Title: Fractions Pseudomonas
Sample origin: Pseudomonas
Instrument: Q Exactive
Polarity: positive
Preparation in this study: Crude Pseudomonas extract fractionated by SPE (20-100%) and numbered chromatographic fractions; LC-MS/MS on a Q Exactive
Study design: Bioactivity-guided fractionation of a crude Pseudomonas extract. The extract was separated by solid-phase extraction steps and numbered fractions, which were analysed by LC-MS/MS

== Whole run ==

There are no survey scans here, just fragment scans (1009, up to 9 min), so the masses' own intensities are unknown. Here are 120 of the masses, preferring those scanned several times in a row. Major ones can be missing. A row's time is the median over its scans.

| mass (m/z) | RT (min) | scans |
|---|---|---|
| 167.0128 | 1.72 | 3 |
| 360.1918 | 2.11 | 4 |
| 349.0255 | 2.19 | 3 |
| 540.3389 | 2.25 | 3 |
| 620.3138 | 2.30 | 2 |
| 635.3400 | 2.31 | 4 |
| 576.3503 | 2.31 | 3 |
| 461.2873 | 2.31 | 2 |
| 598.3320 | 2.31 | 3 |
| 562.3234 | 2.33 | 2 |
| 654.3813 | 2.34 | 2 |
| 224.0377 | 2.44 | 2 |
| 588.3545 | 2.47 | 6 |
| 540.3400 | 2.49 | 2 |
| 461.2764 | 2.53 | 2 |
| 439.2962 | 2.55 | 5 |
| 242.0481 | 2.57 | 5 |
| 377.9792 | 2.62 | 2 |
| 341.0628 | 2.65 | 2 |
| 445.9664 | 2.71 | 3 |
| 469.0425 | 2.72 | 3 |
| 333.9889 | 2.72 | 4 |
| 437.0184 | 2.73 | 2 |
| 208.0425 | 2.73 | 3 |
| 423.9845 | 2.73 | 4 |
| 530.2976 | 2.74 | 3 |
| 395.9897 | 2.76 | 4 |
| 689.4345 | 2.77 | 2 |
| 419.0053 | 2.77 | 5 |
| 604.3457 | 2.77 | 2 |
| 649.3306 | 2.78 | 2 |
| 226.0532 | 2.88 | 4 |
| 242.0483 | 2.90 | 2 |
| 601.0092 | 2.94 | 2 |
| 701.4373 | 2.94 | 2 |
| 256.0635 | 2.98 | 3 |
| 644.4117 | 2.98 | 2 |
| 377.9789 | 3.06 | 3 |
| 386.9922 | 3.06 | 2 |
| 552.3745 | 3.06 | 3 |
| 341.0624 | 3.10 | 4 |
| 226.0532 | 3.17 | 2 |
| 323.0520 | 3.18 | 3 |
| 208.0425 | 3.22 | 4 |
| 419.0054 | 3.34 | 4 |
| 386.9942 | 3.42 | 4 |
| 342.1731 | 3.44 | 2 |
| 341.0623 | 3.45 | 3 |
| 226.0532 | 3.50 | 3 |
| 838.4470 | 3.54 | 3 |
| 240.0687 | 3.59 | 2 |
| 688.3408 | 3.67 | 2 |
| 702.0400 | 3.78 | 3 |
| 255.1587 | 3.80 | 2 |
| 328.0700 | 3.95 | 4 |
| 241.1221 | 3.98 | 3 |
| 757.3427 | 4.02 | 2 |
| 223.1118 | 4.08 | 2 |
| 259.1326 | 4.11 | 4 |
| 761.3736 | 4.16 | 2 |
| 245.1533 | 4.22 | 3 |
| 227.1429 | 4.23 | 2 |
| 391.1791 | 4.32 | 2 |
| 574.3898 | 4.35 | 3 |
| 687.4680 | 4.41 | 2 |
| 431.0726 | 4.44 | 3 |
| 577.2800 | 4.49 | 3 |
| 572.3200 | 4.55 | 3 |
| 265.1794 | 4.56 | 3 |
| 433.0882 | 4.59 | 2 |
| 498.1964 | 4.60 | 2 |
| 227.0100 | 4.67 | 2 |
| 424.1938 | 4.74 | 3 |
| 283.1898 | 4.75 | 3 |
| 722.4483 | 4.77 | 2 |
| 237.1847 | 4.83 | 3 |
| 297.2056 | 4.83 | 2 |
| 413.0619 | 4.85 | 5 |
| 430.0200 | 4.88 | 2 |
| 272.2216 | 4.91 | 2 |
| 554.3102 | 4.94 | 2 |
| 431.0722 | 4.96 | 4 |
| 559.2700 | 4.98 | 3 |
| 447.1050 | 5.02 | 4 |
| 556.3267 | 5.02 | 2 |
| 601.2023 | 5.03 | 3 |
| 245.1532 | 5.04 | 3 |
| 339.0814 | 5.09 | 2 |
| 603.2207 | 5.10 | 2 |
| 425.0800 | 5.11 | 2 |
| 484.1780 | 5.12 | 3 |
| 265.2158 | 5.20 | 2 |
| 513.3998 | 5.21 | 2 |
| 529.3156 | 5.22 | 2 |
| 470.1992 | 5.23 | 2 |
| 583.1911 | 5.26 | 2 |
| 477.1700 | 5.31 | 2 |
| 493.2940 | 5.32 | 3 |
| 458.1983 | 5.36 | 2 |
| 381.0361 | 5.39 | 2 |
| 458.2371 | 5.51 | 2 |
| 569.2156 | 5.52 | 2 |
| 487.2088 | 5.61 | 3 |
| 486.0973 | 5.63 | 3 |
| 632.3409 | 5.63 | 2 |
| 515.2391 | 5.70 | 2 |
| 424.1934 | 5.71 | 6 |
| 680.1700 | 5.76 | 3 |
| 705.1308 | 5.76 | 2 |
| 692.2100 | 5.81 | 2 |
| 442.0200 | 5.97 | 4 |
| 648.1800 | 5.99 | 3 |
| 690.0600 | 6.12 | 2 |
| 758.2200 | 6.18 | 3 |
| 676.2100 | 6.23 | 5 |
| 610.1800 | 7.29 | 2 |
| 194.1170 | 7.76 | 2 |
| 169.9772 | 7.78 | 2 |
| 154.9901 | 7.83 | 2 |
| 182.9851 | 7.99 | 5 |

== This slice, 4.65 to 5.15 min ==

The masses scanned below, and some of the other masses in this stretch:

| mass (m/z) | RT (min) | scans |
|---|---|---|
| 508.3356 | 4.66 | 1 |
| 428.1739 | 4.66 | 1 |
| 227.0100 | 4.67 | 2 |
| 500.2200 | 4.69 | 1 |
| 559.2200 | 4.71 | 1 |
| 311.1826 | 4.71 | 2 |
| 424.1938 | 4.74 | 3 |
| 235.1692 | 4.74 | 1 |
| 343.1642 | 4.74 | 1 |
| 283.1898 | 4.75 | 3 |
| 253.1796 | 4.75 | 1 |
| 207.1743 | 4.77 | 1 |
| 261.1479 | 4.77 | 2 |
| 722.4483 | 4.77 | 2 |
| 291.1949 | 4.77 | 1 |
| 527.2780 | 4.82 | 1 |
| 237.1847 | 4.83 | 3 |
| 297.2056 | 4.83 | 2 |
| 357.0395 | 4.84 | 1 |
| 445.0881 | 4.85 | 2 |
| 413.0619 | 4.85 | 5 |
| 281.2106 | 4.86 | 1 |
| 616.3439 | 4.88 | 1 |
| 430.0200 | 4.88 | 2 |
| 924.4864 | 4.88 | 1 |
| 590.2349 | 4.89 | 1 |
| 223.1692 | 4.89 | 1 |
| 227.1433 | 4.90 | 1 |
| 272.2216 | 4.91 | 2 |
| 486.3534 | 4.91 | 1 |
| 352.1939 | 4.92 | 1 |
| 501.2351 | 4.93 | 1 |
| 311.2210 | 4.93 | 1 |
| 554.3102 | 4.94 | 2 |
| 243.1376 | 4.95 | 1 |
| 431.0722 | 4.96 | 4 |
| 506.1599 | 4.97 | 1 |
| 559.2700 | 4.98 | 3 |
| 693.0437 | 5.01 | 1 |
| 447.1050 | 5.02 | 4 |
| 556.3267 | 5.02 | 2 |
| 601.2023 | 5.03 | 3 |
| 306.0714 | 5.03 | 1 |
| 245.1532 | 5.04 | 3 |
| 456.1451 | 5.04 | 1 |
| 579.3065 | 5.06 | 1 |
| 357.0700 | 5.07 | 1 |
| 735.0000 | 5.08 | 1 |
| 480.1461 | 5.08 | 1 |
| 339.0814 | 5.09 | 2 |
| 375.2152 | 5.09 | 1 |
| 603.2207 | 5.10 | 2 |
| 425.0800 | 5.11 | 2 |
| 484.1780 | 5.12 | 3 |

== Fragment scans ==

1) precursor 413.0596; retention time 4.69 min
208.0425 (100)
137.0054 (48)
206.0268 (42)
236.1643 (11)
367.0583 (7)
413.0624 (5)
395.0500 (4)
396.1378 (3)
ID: Reads as iron adduct ion (FeC12H23NO11+). Estimated probability 0.50.

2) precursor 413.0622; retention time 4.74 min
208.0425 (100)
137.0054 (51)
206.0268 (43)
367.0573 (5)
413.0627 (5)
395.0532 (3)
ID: Reads as iron adduct ion (FeC12H23NO11+). Estimated probability 0.50.

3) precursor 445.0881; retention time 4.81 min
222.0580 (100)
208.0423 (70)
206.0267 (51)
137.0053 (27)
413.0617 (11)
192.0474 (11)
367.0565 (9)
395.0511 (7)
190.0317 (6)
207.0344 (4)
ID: Best ion formula, uncertain: C21H21N2O5S2+. Estimated probability 0.84.
Fragment ions:
  413.0617 = C20H17N2O4S2+
  395.0511 = C20H15N2O3S2+
  367.0565 = C19H15N2O2S2+
  222.0580 = C11H12NO2S+
  208.0423 = C10H10NO2S+
  206.0267 = C10H8NO2S+
  192.0474 = C10H10NOS+
  190.0317 = C10H8NOS+
  137.0053 = C7H5OS+

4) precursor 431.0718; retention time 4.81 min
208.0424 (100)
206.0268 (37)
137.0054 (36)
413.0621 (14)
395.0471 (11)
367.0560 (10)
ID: C20H19N2O5S2+; most likely C20H18N2O5S2 as [M+H]+. No structure assigned. Estimated probability 0.91.
Fragment ions:
  413.0621 = C20H17N2O4S2+
  367.0560 = C19H15N2O2S2+
  208.0424 = C10H10NO2S+
  206.0268 = C10H8NO2S+
  137.0054 = C7H5OS+

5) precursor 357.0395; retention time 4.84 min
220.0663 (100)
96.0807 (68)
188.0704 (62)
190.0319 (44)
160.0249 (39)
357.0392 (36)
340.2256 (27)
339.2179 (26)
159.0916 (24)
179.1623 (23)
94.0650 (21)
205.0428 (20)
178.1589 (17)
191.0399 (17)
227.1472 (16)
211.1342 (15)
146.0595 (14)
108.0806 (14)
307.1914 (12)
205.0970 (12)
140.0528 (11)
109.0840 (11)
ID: Small ions: 159.0916 C10H11N2+, 108.0806 C7H10N+, 96.0807 C6H10N+, 94.0650 C6H8N+. Commonly read as 159.0916 (tryptophan immonium), though other structures fit.

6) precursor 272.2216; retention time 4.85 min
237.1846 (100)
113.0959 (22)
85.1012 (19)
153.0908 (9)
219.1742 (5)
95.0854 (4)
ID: C15H30NO3+; most likely C15H26O3 as [M+NH4]+. No structure assigned. Estimated probability 0.98.
Fragment ions:
  237.1846 = C15H25O2+
  219.1742 = C15H23O+
  113.0959 = C7H13O+
  85.1012 = C6H13+

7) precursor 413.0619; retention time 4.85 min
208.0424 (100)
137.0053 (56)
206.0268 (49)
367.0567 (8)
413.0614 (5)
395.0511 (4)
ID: Reads as iron adduct ion (FeC12H23NO11+). Estimated probability 0.50.

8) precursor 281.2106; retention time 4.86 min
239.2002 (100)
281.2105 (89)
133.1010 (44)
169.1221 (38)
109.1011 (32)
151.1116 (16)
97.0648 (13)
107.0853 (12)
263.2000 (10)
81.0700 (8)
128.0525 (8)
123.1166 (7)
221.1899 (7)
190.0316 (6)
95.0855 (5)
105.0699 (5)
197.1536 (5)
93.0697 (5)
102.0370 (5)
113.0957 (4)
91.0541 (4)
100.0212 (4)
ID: Ion formula C17H29O3+; adduct and structure open. Estimated probability 0.99.
Fragment ions:
  281.2105 = C17H29O3+ precursor
  263.2000 = C17H27O2+
  239.2002 = C15H27O2+
  221.1899 = C15H25O+
  197.1536 = C12H21O2+
  169.1221 = C10H17O2+
  151.1116 = C10H15O+
  133.1010 = C10H13+
  123.1166 = C9H15+
  113.0957 = C7H13O+
  109.1011 = C8H13+
  107.0853 = C8H11+
  105.0699 = C8H9+
  97.0648 = C6H9O+
  95.0855 = C7H11+
  93.0697 = C7H9+
  91.0541 = C7H7+
  81.0700 = C6H9+

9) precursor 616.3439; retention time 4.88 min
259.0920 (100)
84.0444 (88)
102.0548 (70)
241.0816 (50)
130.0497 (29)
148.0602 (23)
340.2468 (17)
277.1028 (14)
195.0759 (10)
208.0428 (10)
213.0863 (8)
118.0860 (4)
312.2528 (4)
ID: [M+H]+ of C29H49N3O11; probably CCCCCCCCCCCCCC(=O)NC(CCC(=O)NC(CCC(=O)O)C(=O)O)C(=O)NC(CCC(=O)O)C(=O)O or a near isomer. Estimated probability 0.72.
Fragment ions:
  340.2468 = C19H34NO4+
  312.2528 = C18H34NO3+
  277.1028 = C10H17N2O7+
  259.0920 = C10H15N2O6+
  241.0816 = C10H13N2O5+
  213.0863 = C9H13N2O4+
  195.0759 = C9H11N2O3+
  148.0602 = C5H10NO4+
  130.0497 = C5H8NO3+
  118.0860 = C5H12NO2+
  102.0548 = C4H8NO2+
  84.0444 = C4H6NO+

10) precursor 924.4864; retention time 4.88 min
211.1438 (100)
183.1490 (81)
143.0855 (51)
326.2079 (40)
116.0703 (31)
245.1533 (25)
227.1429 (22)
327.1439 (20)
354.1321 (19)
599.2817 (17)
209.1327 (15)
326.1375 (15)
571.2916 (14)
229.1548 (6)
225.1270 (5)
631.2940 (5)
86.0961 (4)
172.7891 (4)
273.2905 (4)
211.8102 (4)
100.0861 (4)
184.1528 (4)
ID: Small ions: 143.0855 C11H11+, 116.0703 C5H10NO2+.

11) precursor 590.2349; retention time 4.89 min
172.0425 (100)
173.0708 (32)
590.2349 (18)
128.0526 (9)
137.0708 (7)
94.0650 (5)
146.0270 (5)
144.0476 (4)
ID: Ranked ion formulas (unconfirmed): C20H40N5O13S+, score 0.10. Small ions: 137.0708 C7H9N2O+.

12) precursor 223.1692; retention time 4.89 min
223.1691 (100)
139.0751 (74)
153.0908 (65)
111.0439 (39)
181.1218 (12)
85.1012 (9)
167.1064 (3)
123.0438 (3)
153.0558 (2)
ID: Ion formula C14H23O2+; adduct and structure open. Estimated probability 0.91.
Fragment ions:
  223.1691 = C14H23O2+ precursor
  181.1218 = C11H17O2+
  167.1064 = C10H15O2+
  153.0908 = C9H13O2+
  139.0751 = C8H11O2+
  123.0438 = C7H7O2+
  111.0439 = C6H7O2+
  85.1012 = C6H13+

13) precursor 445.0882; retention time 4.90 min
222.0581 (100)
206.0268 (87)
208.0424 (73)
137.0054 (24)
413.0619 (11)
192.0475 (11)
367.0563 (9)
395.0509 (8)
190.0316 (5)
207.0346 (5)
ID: Best ion formula, uncertain: C21H21N2O5S2+. Estimated probability 0.84.
Fragment ions:
  413.0619 = C20H17N2O4S2+
  395.0509 = C20H15N2O3S2+
  367.0563 = C19H15N2O2S2+
  222.0581 = C11H12NO2S+
  208.0424 = C10H10NO2S+
  206.0268 = C10H8NO2S+
  192.0475 = C10H10NOS+
  190.0316 = C10H8NOS+
  137.0054 = C7H5OS+

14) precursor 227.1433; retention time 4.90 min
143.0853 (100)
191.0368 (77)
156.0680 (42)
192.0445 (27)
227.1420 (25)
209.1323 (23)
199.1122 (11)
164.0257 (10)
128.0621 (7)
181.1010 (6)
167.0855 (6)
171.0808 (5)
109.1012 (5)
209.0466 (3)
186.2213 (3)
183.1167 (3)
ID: Best ion formula, uncertain: C16H19O+.

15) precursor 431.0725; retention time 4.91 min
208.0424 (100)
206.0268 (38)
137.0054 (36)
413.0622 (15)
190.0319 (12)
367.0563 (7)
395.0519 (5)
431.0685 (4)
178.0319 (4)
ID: C20H19N2O5S2+; most likely C20H18N2O5S2 as [M+H]+. No structure assigned. Estimated probability 0.91.
Fragment ions:
  431.0685 = C20H19N2O5S2+ precursor
  413.0622 = C20H17N2O4S2+
  395.0519 = C20H15N2O3S2+
  367.0563 = C19H15N2O2S2+
  208.0424 = C10H10NO2S+
  206.0268 = C10H8NO2S+
  190.0319 = C10H8NOS+
  137.0054 = C7H5OS+

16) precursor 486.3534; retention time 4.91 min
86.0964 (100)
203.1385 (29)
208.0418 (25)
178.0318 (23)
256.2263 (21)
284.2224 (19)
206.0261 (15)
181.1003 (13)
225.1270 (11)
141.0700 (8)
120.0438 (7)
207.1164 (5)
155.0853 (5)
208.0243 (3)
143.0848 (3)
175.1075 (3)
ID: C25H48N3O6+; most likely C25H47N3O6 as [M+H]+. No structure assigned. Estimated probability 0.94.
Fragment ions:
  284.2224 = C16H30NO3+
  256.2263 = C15H30NO2+
  225.1270 = C16H17O+
  207.1164 = C16H15+
  203.1385 = C9H19N2O3+
  181.1003 = C14H13+
  155.0853 = C12H11+
  141.0700 = C11H9+
  120.0438 = C7H6NO+
  86.0964 = C5H12N+

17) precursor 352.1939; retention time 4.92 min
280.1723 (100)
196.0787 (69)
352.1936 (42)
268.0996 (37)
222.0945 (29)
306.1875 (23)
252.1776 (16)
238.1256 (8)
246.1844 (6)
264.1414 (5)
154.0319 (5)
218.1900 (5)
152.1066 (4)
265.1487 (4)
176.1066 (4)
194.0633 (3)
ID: C19H30NO3S+; most likely C19H29NO3S as [M+H]+. No structure assigned. Estimated probability 0.70.
Fragment ions:
  352.1936 = C19H30NO3S+ precursor
  306.1875 = C18H28NOS+
  280.1723 = C16H26NOS+
  268.0996 = C13H18NO3S+
  264.1414 = C15H22NOS+
  252.1776 = C15H26NS+
  246.1844 = C16H24NO+
  238.1256 = C13H20NOS+
  222.0945 = C12H16NOS+
  218.1900 = C15H24N+
  196.0787 = C10H14NOS+
  176.1066 = C11H14NO+
  154.0319 = C7H8NOS+
  152.1066 = C9H14NO+

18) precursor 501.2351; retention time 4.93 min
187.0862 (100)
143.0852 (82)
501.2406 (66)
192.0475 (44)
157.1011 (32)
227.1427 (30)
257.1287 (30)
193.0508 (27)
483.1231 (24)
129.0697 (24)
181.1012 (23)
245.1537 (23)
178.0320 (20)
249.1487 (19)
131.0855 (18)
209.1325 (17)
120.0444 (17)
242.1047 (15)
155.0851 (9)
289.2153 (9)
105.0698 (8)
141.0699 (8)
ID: Small ions: 157.1011 C12H13+, 155.0851 C12H11+, 143.0852 C11H11+, 141.0699 C11H9+, 131.0855 C10H11+, 129.0697 C10H9+, 105.0698 C8H9+.

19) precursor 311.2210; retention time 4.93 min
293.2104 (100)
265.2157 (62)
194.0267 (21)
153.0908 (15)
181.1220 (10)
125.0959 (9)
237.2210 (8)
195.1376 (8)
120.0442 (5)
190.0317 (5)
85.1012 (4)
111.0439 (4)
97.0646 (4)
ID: Ion formula C18H31O4+; adduct and structure open. Estimated probability 1.00.
Fragment ions:
  293.2104 = C18H29O3+
  265.2157 = C17H29O2+
  237.2210 = C16H29O+
  195.1376 = C12H19O2+
  181.1220 = C11H17O2+
  153.0908 = C9H13O2+
  125.0959 = C8H13O+
  111.0439 = C6H7O2+
  85.1012 = C6H13+

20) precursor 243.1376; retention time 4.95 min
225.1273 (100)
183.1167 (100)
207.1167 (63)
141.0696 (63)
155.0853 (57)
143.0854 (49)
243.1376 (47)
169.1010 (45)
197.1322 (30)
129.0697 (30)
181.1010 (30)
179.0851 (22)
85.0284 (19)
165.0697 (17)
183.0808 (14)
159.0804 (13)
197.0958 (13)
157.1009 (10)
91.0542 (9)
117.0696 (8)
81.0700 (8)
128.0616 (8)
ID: Ion formula C16H19O2+; adduct and structure open. Estimated probability 1.00.
Fragment ions:
  243.1376 = C16H19O2+ precursor
  225.1273 = C16H17O+
  207.1167 = C16H15+
  197.1322 = C15H17+
  197.0958 = C14H13O+
  183.1167 = C14H15+
  183.0808 = C13H11O+
  181.1010 = C14H13+
  179.0851 = C14H11+
  169.1010 = C13H13+
  165.0697 = C13H9+
  159.0804 = C11H11O+
  157.1009 = C12H13+
  155.0853 = C12H11+
  143.0854 = C11H11+
  141.0696 = C11H9+
  129.0697 = C10H9+
  117.0696 = C9H9+
  91.0542 = C7H7+
  85.0284 = C4H5O2+
  81.0700 = C6H9+

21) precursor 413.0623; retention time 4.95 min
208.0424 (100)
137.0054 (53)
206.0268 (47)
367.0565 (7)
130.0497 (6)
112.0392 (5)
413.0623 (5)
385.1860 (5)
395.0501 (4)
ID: Reads as iron adduct ion (FeC12H23NO11+). Estimated probability 0.50.

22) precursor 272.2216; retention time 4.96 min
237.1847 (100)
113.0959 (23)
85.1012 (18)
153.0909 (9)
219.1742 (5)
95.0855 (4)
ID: C15H30NO3+; most likely C15H26O3 as [M+NH4]+. No structure assigned. Estimated probability 0.98.
Fragment ions:
  237.1847 = C15H25O2+
  219.1742 = C15H23O+
  113.0959 = C7H13O+
  85.1012 = C6H13+

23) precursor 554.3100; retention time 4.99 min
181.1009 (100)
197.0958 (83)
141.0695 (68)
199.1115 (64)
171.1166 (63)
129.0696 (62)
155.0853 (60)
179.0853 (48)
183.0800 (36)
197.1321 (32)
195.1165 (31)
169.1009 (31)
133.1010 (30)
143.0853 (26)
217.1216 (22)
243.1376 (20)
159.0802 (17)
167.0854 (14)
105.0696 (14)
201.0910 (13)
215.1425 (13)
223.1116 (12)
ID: C32H44NO7+; most likely C32H40O7 as [M+NH4]+. No structure assigned. Estimated probability 0.77.
Fragment ions:
  243.1376 = C16H19O2+
  223.1116 = C16H15O+
  217.1216 = C14H17O2+
  215.1425 = C15H19O+
  201.0910 = C13H13O2+
  199.1115 = C14H15O+
  197.1321 = C15H17+
  197.0958 = C14H13O+
  195.1165 = C15H15+
  183.0800 = C13H11O+
  181.1009 = C14H13+
  179.0853 = C14H11+
  171.1166 = C13H15+
  169.1009 = C13H13+
  167.0854 = C13H11+
  159.0802 = C11H11O+
  155.0853 = C12H11+
  143.0853 = C11H11+
  141.0695 = C11H9+
  133.1010 = C10H13+
  129.0696 = C10H9+
  105.0696 = C8H9+

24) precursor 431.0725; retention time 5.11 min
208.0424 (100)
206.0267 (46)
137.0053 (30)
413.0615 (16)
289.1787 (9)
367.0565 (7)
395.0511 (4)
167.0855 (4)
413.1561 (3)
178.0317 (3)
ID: C20H19N2O5S2+; most likely C20H18N2O5S2 as [M+H]+. No structure assigned. Estimated probability 0.90.
Fragment ions:
  413.0615 = C20H17N2O4S2+
  395.0511 = C20H15N2O3S2+
  367.0565 = C19H15N2O2S2+
  208.0424 = C10H10NO2S+
  206.0267 = C10H8NO2S+
  137.0053 = C7H5OS+

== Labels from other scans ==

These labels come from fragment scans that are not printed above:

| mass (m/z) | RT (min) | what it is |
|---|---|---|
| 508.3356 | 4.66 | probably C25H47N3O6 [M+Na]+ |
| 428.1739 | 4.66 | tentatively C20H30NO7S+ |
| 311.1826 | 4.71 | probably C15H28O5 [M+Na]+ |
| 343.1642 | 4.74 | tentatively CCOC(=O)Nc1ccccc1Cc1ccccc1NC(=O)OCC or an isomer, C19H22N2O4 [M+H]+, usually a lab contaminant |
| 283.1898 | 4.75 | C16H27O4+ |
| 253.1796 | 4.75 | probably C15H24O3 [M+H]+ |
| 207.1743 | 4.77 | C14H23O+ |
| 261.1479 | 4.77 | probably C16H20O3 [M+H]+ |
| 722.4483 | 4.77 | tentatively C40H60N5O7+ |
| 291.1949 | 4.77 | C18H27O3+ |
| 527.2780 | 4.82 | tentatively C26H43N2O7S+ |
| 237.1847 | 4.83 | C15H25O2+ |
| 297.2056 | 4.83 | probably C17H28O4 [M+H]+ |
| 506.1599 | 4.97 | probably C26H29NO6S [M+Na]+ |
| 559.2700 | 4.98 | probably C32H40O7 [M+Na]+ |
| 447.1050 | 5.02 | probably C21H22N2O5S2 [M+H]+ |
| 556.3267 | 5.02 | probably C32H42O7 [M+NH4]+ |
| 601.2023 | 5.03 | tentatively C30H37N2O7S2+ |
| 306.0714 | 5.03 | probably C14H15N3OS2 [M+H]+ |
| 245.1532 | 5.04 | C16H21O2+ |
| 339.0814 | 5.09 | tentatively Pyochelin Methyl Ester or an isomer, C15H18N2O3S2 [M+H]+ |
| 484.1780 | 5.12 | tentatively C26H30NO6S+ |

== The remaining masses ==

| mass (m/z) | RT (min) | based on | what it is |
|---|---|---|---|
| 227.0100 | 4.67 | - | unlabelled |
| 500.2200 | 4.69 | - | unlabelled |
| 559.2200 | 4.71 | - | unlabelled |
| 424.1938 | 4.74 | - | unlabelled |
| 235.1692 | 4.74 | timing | probably [M+H-H2O]+ of the molecule that gives 253.1796 (C15H24O3) |
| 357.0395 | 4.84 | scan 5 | unlabelled |
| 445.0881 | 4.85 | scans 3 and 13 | tentatively C21H21N2O5S2+ |
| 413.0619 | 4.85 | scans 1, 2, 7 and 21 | probably an iron adduct ion |
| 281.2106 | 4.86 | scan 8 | C17H29O3+ |
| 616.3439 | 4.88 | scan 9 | likely CCCCCCCCCCCCCC(=O)NC(CCC(=O)NC(CCC(=O)O)C(=O)O)C(=O)NC(CCC(=O)O)C(=O)O or an isomer, C29H49N3O11 [M+H]+ |
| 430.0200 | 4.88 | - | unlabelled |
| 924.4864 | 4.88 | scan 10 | unlabelled |
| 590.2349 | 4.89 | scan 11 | unlabelled |
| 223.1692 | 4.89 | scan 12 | C14H23O2+ |
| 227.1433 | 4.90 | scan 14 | tentatively C16H19O+ |
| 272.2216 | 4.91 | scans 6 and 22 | probably C15H26O3 [M+NH4]+ |
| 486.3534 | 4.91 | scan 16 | probably C25H47N3O6 [M+H]+ |
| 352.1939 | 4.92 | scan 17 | probably C19H29NO3S [M+H]+ |
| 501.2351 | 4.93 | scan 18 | unlabelled |
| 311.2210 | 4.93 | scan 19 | C18H31O4+ |
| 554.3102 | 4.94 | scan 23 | probably C32H40O7 [M+NH4]+ |
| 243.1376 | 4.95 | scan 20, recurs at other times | C16H19O2+ (perhaps background, or a peak's tail) |
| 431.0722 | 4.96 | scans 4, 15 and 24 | probably C20H18N2O5S2 [M+H]+ |
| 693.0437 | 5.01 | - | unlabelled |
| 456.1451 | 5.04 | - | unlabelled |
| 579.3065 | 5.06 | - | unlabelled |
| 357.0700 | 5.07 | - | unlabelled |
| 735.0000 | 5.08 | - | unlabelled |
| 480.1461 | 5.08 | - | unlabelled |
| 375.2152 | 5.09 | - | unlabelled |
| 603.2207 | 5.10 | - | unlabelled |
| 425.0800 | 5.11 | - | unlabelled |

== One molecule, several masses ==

- At 4.75 min, 2 masses probably come from one molecule, C15H24O3: 253.1796 [M+H]+ and 235.1692 [M+H-H2O]+.